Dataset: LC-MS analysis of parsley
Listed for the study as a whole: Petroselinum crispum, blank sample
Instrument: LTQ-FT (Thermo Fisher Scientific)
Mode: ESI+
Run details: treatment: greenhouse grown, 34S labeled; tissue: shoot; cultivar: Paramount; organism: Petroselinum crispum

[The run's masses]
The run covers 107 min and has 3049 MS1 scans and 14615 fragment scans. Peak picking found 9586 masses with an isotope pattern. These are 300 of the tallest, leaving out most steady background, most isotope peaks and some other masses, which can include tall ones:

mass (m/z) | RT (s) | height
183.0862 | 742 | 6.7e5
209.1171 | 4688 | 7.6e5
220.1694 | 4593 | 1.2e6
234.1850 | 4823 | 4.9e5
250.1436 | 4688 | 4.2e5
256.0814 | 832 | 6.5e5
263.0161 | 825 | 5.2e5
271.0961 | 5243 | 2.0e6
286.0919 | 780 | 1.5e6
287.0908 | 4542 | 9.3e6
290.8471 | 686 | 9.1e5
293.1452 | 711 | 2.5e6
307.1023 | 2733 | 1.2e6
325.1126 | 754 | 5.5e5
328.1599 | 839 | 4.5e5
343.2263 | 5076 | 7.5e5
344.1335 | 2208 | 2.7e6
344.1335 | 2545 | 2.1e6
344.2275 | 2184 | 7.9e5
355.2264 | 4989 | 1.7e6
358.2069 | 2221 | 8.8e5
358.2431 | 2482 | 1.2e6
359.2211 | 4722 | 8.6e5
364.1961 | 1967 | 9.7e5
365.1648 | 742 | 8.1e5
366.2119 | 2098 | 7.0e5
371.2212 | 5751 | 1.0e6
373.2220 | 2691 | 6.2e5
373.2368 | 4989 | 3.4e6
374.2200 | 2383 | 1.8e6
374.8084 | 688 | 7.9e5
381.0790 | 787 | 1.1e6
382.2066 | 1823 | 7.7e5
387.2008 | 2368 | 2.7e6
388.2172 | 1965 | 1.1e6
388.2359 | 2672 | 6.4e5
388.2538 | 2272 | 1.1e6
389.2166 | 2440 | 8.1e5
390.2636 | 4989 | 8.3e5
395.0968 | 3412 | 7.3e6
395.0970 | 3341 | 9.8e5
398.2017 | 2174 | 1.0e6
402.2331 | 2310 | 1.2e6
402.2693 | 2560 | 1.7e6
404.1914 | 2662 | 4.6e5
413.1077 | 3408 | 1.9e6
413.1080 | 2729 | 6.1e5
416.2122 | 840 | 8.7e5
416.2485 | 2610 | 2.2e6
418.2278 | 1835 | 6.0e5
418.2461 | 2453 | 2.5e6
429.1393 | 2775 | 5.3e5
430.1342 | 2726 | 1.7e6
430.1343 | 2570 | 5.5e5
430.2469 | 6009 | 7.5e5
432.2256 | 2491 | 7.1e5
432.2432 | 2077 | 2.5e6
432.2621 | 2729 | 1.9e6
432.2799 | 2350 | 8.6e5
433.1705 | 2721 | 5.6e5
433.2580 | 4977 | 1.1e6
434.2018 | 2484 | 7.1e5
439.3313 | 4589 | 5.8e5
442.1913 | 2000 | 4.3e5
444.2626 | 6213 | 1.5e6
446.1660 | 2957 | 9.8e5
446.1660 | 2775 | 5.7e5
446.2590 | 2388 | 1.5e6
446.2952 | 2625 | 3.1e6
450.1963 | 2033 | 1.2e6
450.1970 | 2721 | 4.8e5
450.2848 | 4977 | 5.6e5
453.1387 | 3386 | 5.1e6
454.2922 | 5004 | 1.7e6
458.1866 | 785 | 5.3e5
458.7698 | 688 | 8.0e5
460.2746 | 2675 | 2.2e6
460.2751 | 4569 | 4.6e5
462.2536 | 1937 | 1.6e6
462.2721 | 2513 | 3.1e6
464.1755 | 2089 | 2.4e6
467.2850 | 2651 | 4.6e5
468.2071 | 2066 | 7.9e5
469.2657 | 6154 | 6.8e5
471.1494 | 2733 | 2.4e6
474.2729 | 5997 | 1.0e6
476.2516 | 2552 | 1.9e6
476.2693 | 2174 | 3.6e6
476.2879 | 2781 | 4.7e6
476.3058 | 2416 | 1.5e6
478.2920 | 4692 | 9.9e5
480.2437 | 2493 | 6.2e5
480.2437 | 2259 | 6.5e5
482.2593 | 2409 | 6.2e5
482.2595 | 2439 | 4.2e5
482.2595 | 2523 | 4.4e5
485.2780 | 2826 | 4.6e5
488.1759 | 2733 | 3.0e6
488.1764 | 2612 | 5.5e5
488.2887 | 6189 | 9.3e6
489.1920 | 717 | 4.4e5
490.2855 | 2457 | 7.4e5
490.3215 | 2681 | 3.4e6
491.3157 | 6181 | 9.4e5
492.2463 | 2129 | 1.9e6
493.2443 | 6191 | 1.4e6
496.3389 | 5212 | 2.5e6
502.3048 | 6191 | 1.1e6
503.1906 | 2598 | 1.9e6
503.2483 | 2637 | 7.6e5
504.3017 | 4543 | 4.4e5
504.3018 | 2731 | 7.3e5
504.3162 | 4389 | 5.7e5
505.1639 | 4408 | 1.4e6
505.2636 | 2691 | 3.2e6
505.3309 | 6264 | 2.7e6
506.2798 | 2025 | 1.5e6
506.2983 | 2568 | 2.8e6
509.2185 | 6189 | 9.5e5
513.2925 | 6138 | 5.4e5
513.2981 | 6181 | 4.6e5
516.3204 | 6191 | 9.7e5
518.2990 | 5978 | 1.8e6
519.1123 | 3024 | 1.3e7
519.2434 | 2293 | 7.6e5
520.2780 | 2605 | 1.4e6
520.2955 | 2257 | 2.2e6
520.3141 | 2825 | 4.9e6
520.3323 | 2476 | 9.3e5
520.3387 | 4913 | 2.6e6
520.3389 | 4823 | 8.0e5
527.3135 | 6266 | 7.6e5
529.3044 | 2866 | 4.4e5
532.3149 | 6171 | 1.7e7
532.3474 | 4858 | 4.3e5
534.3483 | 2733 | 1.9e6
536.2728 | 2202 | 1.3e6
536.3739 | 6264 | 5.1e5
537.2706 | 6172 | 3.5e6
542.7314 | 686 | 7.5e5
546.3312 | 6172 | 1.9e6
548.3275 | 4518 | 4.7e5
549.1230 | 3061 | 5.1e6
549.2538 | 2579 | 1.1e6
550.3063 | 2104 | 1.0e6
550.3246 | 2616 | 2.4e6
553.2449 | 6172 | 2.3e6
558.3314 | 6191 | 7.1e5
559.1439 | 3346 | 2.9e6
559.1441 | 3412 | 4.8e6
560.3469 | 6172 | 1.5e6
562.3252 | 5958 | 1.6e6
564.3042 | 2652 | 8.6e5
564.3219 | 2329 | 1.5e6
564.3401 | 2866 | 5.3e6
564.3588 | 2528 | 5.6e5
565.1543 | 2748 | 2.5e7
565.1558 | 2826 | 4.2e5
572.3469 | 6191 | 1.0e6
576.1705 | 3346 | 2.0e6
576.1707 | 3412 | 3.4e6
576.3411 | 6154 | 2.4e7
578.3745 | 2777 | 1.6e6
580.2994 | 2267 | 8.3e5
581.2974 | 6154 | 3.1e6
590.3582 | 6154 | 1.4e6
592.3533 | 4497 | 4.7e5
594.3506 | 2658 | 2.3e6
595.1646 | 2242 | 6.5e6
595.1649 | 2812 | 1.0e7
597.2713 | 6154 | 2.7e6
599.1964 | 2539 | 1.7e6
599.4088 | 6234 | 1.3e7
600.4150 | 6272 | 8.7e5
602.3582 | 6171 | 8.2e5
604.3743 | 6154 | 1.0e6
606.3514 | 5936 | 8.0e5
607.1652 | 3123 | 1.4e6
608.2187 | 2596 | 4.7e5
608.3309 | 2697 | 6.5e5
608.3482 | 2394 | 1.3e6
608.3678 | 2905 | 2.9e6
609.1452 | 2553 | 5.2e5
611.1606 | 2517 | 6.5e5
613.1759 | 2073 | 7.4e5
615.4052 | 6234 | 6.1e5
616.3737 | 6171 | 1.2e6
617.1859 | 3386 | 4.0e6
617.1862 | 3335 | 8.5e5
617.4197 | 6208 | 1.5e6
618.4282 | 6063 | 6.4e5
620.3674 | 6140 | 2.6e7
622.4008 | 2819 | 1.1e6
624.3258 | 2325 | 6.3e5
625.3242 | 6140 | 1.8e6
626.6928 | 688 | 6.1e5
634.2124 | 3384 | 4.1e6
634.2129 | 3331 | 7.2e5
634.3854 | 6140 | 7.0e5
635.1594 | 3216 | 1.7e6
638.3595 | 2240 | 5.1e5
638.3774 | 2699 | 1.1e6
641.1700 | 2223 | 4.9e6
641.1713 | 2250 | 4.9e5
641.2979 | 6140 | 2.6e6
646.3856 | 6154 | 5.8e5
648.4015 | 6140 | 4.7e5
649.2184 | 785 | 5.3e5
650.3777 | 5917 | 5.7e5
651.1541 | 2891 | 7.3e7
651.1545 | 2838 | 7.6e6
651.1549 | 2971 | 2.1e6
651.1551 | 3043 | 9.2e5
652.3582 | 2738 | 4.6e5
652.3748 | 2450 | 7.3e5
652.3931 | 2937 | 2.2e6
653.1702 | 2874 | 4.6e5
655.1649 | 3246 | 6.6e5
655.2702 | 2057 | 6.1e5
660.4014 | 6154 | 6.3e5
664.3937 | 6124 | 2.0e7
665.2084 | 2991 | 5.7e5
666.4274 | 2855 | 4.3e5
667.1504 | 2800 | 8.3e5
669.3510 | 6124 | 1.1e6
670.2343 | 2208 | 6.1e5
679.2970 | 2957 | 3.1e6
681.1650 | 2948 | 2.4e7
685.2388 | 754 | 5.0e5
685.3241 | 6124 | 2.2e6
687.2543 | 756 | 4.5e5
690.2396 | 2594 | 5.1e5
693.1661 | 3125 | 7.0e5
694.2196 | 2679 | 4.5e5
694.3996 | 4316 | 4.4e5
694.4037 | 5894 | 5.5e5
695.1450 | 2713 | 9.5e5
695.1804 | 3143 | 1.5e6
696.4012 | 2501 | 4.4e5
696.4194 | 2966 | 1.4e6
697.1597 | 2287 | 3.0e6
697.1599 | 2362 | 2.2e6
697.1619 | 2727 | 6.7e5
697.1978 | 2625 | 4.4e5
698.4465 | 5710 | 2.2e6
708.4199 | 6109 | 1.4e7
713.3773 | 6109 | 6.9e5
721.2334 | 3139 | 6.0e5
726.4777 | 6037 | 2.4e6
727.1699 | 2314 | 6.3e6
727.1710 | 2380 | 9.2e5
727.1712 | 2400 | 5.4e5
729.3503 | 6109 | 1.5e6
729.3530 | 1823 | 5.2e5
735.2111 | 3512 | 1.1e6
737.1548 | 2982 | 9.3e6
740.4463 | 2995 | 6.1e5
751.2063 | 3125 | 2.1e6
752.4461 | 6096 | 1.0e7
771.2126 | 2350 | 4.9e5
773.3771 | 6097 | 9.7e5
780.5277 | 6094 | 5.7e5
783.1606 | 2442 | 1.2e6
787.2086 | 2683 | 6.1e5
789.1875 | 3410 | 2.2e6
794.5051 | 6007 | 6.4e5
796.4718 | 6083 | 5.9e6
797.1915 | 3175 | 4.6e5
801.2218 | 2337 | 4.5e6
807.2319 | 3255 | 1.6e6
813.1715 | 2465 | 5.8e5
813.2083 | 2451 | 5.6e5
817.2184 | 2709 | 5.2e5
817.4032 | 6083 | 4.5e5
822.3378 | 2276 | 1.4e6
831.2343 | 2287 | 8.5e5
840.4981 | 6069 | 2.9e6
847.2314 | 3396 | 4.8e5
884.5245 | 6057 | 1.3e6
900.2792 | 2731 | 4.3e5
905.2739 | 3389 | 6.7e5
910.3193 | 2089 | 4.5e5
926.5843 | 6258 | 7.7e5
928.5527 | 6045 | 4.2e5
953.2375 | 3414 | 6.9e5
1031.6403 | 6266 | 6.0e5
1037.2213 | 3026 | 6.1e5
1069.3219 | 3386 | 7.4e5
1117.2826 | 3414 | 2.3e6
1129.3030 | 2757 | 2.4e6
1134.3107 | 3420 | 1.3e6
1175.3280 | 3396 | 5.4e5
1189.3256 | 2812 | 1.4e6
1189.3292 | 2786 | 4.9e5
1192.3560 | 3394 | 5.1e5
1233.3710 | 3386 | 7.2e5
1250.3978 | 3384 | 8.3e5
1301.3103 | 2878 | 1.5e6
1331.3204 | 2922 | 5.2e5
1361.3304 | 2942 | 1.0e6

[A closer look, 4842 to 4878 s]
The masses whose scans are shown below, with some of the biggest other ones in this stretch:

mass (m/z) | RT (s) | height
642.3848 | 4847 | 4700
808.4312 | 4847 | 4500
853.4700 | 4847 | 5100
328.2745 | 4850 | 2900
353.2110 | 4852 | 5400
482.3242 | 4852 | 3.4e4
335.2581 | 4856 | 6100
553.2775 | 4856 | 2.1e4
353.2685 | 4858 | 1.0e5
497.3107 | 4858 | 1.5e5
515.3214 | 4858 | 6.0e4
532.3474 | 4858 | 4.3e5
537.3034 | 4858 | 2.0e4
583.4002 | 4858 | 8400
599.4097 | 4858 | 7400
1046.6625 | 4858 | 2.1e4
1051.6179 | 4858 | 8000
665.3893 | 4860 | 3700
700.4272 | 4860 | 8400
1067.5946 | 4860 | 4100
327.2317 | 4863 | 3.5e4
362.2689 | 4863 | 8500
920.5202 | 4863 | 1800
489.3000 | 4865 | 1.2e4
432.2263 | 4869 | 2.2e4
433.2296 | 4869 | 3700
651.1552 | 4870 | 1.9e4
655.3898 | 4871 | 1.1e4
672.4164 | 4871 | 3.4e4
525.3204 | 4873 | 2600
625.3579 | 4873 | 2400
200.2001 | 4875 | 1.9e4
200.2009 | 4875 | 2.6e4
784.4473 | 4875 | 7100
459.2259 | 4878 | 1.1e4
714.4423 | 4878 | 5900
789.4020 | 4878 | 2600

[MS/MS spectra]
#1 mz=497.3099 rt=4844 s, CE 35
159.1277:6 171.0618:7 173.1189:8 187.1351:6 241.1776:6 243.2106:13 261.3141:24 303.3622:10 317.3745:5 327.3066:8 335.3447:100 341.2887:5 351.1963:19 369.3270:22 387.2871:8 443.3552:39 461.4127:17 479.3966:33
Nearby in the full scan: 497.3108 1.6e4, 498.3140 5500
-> Tentative composition C27H45O8+. A better scan would help confirm this. Much of the strong signal is not assigned to this ion.

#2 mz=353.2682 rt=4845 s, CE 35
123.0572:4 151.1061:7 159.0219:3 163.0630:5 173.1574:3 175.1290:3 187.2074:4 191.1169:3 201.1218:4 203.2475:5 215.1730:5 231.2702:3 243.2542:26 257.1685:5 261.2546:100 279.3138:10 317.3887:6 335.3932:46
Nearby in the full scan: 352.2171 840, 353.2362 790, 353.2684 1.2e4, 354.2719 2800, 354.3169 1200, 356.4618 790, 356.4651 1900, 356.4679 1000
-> Composition C21H37O4+; not identified further. A better scan would help confirm this. Much of the strong signal is not assigned to this ion.

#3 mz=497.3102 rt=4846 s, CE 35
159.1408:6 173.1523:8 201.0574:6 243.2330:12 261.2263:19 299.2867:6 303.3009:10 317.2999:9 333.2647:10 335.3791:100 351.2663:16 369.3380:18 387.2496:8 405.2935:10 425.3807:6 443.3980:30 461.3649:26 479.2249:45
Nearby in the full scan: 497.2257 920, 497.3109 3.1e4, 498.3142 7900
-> Tentative composition C27H45O8+. A better scan would help confirm this. Much of the strong signal is not assigned to this ion.

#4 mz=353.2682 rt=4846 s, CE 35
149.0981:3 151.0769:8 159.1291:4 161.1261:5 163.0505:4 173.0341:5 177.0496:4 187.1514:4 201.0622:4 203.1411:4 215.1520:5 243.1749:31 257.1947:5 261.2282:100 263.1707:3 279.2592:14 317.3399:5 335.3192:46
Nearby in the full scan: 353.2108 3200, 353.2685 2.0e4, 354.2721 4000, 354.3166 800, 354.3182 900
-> Composition C21H37O4+; not identified further. A better scan would help confirm this. Much of the strong signal is not assigned to this ion.

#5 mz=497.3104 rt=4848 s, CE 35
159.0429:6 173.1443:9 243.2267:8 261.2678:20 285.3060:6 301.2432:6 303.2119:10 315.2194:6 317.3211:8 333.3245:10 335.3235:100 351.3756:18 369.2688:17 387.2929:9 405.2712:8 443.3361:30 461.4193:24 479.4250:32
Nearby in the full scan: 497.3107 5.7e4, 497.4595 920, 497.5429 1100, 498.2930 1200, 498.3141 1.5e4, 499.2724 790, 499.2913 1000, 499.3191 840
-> Tentative composition C27H45O8+. A better scan would help confirm this. Much of the strong signal is not assigned to this ion.

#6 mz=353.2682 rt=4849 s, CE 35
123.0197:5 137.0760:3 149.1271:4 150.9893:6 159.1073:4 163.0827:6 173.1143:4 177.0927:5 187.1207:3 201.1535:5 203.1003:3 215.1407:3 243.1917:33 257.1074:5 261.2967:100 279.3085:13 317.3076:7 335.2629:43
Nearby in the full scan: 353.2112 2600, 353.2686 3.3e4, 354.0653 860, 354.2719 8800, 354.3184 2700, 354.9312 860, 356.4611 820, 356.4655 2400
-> Composition C21H37O4+; not identified further. A better scan would help confirm this. Much of the strong signal is not assigned to this ion.

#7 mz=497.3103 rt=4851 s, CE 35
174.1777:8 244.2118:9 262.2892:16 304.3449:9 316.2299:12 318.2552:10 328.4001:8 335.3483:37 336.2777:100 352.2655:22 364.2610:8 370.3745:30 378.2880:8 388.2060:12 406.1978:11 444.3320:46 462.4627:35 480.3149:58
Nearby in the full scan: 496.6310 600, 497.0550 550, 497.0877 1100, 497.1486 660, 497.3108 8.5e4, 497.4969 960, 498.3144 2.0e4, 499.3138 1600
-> Tentative composition C27H45O8+. A better scan would help confirm this. Much of the strong signal is not assigned to this ion.

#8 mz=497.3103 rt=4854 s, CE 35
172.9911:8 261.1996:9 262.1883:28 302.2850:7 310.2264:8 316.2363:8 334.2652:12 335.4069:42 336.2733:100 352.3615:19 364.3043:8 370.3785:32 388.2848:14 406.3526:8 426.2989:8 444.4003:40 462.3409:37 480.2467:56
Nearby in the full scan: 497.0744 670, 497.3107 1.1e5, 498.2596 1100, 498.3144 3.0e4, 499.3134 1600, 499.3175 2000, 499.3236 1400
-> Tentative composition C27H45O8+. A better scan would help confirm this. Much of the strong signal is not assigned to this ion.

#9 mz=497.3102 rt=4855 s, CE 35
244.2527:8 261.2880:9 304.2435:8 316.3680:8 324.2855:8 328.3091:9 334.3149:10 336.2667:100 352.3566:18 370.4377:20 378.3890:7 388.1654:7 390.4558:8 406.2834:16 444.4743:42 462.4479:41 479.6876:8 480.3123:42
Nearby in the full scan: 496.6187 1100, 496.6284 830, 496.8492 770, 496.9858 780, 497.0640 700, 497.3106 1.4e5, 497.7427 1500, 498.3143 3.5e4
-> Tentative composition C27H45O8+. A better scan would help confirm this.

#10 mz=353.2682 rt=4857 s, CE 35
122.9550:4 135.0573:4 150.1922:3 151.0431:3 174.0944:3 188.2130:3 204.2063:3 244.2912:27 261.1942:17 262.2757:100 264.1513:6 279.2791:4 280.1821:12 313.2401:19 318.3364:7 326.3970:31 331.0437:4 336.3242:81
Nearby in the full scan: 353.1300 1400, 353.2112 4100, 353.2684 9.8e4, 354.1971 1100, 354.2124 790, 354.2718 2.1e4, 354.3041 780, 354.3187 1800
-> Composition C21H37O4+; not identified further. A better scan would help confirm this. Much of the strong signal is not assigned to this ion.

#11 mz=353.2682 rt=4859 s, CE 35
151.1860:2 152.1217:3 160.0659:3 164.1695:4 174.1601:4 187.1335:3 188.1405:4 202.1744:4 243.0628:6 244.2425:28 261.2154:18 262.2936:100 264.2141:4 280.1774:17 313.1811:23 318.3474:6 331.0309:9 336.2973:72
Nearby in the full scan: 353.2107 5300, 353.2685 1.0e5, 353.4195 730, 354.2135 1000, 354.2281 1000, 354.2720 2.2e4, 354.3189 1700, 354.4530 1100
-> Composition C21H37O4+; not identified further. A better scan would help confirm this. Much of the strong signal is not assigned to this ion.

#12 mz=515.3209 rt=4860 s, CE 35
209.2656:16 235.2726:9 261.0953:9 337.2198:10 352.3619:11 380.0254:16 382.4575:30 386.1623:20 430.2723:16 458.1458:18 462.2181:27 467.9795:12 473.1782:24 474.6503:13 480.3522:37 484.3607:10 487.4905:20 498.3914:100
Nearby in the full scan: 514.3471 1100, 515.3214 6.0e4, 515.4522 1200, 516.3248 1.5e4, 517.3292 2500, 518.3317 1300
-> Tentative composition C27H47O9+. Another ion of the same compound would help confirm this. Much of the strong signal is not assigned to this ion.

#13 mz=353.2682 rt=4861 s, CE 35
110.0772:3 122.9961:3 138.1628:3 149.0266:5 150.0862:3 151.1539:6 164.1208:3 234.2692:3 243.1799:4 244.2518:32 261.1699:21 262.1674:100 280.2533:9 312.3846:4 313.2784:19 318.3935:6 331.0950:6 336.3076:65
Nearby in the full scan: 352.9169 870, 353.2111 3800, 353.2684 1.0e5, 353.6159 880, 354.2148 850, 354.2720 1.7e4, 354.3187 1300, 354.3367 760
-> Composition C21H37O4+; not identified further. A better scan would help confirm this. Much of the strong signal is not assigned to this ion.

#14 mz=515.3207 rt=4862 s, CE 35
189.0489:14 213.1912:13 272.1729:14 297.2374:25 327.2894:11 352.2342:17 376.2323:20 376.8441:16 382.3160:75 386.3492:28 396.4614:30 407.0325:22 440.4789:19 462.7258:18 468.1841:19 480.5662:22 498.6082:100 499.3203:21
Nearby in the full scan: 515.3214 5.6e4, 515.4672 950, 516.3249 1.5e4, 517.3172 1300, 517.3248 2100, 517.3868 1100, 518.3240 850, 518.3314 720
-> Tentative composition C27H47O9+. Another ion of the same compound would help confirm this. Much of the strong signal is not assigned to this ion.

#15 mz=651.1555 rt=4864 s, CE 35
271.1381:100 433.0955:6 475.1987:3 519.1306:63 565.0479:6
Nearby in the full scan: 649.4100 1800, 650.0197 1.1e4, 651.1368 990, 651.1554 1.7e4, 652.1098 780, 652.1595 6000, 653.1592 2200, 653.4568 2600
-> Composition C29H31O17+; not identified further. A better scan would help confirm this.

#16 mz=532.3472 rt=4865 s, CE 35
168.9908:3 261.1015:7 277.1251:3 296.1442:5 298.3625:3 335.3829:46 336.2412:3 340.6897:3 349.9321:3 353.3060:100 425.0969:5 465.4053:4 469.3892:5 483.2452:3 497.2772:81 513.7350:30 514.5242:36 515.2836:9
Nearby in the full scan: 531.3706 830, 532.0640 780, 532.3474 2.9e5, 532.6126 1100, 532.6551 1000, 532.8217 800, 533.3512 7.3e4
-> Tentative composition C27H50NO9+. A better scan would help confirm this. Much of the strong signal is not assigned to this ion.

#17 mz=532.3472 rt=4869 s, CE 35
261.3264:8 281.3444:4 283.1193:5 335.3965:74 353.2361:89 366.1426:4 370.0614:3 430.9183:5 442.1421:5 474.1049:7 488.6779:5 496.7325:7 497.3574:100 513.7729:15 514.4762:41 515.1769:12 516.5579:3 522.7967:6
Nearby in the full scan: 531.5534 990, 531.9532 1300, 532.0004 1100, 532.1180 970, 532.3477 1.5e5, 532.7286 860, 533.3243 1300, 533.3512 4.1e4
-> Tentative composition C27H50NO9+. A better scan would help confirm this. Much of the strong signal is not assigned to this ion.

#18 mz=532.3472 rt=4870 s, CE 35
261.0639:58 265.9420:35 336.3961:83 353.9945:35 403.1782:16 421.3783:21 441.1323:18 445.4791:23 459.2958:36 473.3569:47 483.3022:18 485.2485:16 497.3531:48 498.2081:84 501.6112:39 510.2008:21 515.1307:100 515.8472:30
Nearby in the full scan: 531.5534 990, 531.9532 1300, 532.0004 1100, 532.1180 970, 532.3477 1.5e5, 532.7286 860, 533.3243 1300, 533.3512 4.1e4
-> Tentative composition C27H50NO9+. A better scan would help confirm this. Much of the strong signal is not assigned to this ion.

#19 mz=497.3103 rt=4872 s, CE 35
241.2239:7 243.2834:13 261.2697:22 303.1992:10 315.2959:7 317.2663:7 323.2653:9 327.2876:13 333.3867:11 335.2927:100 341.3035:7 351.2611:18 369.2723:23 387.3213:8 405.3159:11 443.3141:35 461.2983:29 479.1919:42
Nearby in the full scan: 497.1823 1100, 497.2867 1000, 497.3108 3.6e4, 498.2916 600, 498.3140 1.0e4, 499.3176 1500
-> Tentative composition C27H45O8+. A better scan would help confirm this. Much of the strong signal is not assigned to this ion.

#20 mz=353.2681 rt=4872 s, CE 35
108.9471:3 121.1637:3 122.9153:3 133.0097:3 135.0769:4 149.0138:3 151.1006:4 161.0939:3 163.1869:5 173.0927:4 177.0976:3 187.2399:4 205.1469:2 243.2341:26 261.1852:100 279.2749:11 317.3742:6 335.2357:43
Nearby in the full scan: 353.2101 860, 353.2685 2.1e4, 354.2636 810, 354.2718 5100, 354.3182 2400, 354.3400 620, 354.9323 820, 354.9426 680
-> Composition C21H37O4+; not identified further. A better scan would help confirm this. Much of the strong signal is not assigned to this ion.

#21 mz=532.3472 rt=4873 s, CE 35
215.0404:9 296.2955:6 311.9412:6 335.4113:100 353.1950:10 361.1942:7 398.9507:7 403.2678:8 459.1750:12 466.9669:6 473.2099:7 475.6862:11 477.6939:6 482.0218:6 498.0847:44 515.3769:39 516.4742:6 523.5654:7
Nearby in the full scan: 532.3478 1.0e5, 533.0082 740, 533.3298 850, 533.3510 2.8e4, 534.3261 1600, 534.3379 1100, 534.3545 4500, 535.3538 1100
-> Tentative composition C27H50NO9+. A better scan would help confirm this. Much of the strong signal is not assigned to this ion.

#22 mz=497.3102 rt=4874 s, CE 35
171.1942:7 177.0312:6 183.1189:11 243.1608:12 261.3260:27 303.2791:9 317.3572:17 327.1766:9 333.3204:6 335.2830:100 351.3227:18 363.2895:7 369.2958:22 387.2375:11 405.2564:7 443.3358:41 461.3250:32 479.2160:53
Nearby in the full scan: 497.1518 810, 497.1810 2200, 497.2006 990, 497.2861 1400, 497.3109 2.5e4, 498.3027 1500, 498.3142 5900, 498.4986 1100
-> Tentative composition C27H45O8+. A better scan would help confirm this. Much of the strong signal is not assigned to this ion.

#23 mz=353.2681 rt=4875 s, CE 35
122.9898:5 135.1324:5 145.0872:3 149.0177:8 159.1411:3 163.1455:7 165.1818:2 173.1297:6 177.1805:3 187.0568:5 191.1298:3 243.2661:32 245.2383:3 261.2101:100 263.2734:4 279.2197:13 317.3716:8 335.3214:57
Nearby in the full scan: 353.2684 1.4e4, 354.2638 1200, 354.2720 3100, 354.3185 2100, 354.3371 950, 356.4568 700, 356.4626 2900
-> Composition C21H37O4+; not identified further. A better scan would help confirm this. Much of the strong signal is not assigned to this ion.

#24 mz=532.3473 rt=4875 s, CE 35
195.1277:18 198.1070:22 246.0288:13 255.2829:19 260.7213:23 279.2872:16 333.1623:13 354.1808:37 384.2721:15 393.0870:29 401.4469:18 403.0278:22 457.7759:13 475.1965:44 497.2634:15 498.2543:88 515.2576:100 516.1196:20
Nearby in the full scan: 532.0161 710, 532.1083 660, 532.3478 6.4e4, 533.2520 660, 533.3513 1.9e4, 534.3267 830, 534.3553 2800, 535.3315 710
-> Tentative composition C27H50NO9+. A better scan would help confirm this. Much of the strong signal is not assigned to this ion.

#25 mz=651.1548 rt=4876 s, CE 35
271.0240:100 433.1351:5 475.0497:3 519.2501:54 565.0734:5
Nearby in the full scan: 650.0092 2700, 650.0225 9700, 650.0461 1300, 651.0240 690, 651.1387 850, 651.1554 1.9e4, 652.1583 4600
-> Composition C29H31O17+; not identified further. A better scan would help confirm this.

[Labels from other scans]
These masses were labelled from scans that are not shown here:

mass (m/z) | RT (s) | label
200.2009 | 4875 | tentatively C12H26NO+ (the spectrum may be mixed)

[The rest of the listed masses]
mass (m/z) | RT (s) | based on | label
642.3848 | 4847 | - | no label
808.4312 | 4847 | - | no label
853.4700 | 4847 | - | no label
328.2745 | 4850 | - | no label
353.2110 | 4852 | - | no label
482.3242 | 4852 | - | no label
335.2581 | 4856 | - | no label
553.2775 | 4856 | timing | probably [M+K]+ of the molecule that gives 532.3474 (tentatively C27H46O9)
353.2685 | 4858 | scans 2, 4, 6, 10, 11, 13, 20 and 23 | probably C21H37O4+ (the spectrum may be mixed)
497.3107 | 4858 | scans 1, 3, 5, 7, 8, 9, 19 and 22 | tentatively C27H45O8+ (the spectrum may be mixed)
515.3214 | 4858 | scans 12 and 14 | tentatively C27H47O9+ (the spectrum may be mixed), which with 1067.5946 fits [M+H]+ of C27H46O9
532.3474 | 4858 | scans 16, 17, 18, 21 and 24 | tentatively C27H50NO9+ (the spectrum may be mixed), which with 537.3034, 553.2775, 1051.6179 and 1046.6625 fits [M+NH4]+ of C27H46O9
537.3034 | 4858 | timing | probably [M+Na]+ of the molecule that gives 532.3474 (tentatively C27H46O9)
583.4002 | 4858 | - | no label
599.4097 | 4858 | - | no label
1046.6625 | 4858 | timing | probably [2M+NH4]+ of the molecule that gives 532.3474 (tentatively C27H46O9)
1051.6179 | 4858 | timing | probably [2M+Na]+ of the molecule that gives 532.3474 (tentatively C27H46O9)
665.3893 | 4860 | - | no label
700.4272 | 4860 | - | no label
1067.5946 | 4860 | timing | probably [2M+K]+ of the molecule that gives 515.3214 (tentatively C27H46O9)
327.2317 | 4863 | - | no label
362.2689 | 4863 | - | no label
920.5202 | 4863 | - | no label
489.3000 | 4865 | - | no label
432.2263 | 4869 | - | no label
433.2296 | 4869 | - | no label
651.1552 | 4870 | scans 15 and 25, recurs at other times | probably C29H31O17+ (perhaps background, or a peak's tail)
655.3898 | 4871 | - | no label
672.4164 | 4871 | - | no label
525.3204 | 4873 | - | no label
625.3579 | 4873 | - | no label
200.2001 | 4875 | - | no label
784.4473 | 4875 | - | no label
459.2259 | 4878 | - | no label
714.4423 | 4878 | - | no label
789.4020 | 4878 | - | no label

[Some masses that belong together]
- At 4858 s, 5 masses probably come from one molecule, C27H46O9: 532.3474 [M+NH4]+, 537.3034 [M+Na]+, 553.2775 [M+K]+, 1051.6179 [2M+Na]+ and 1046.6625 [2M+NH4]+.
- At 4858 s, 2 masses probably come from one molecule, C27H46O9: 515.3214 [M+H]+ and 1067.5946 [2M+K]+.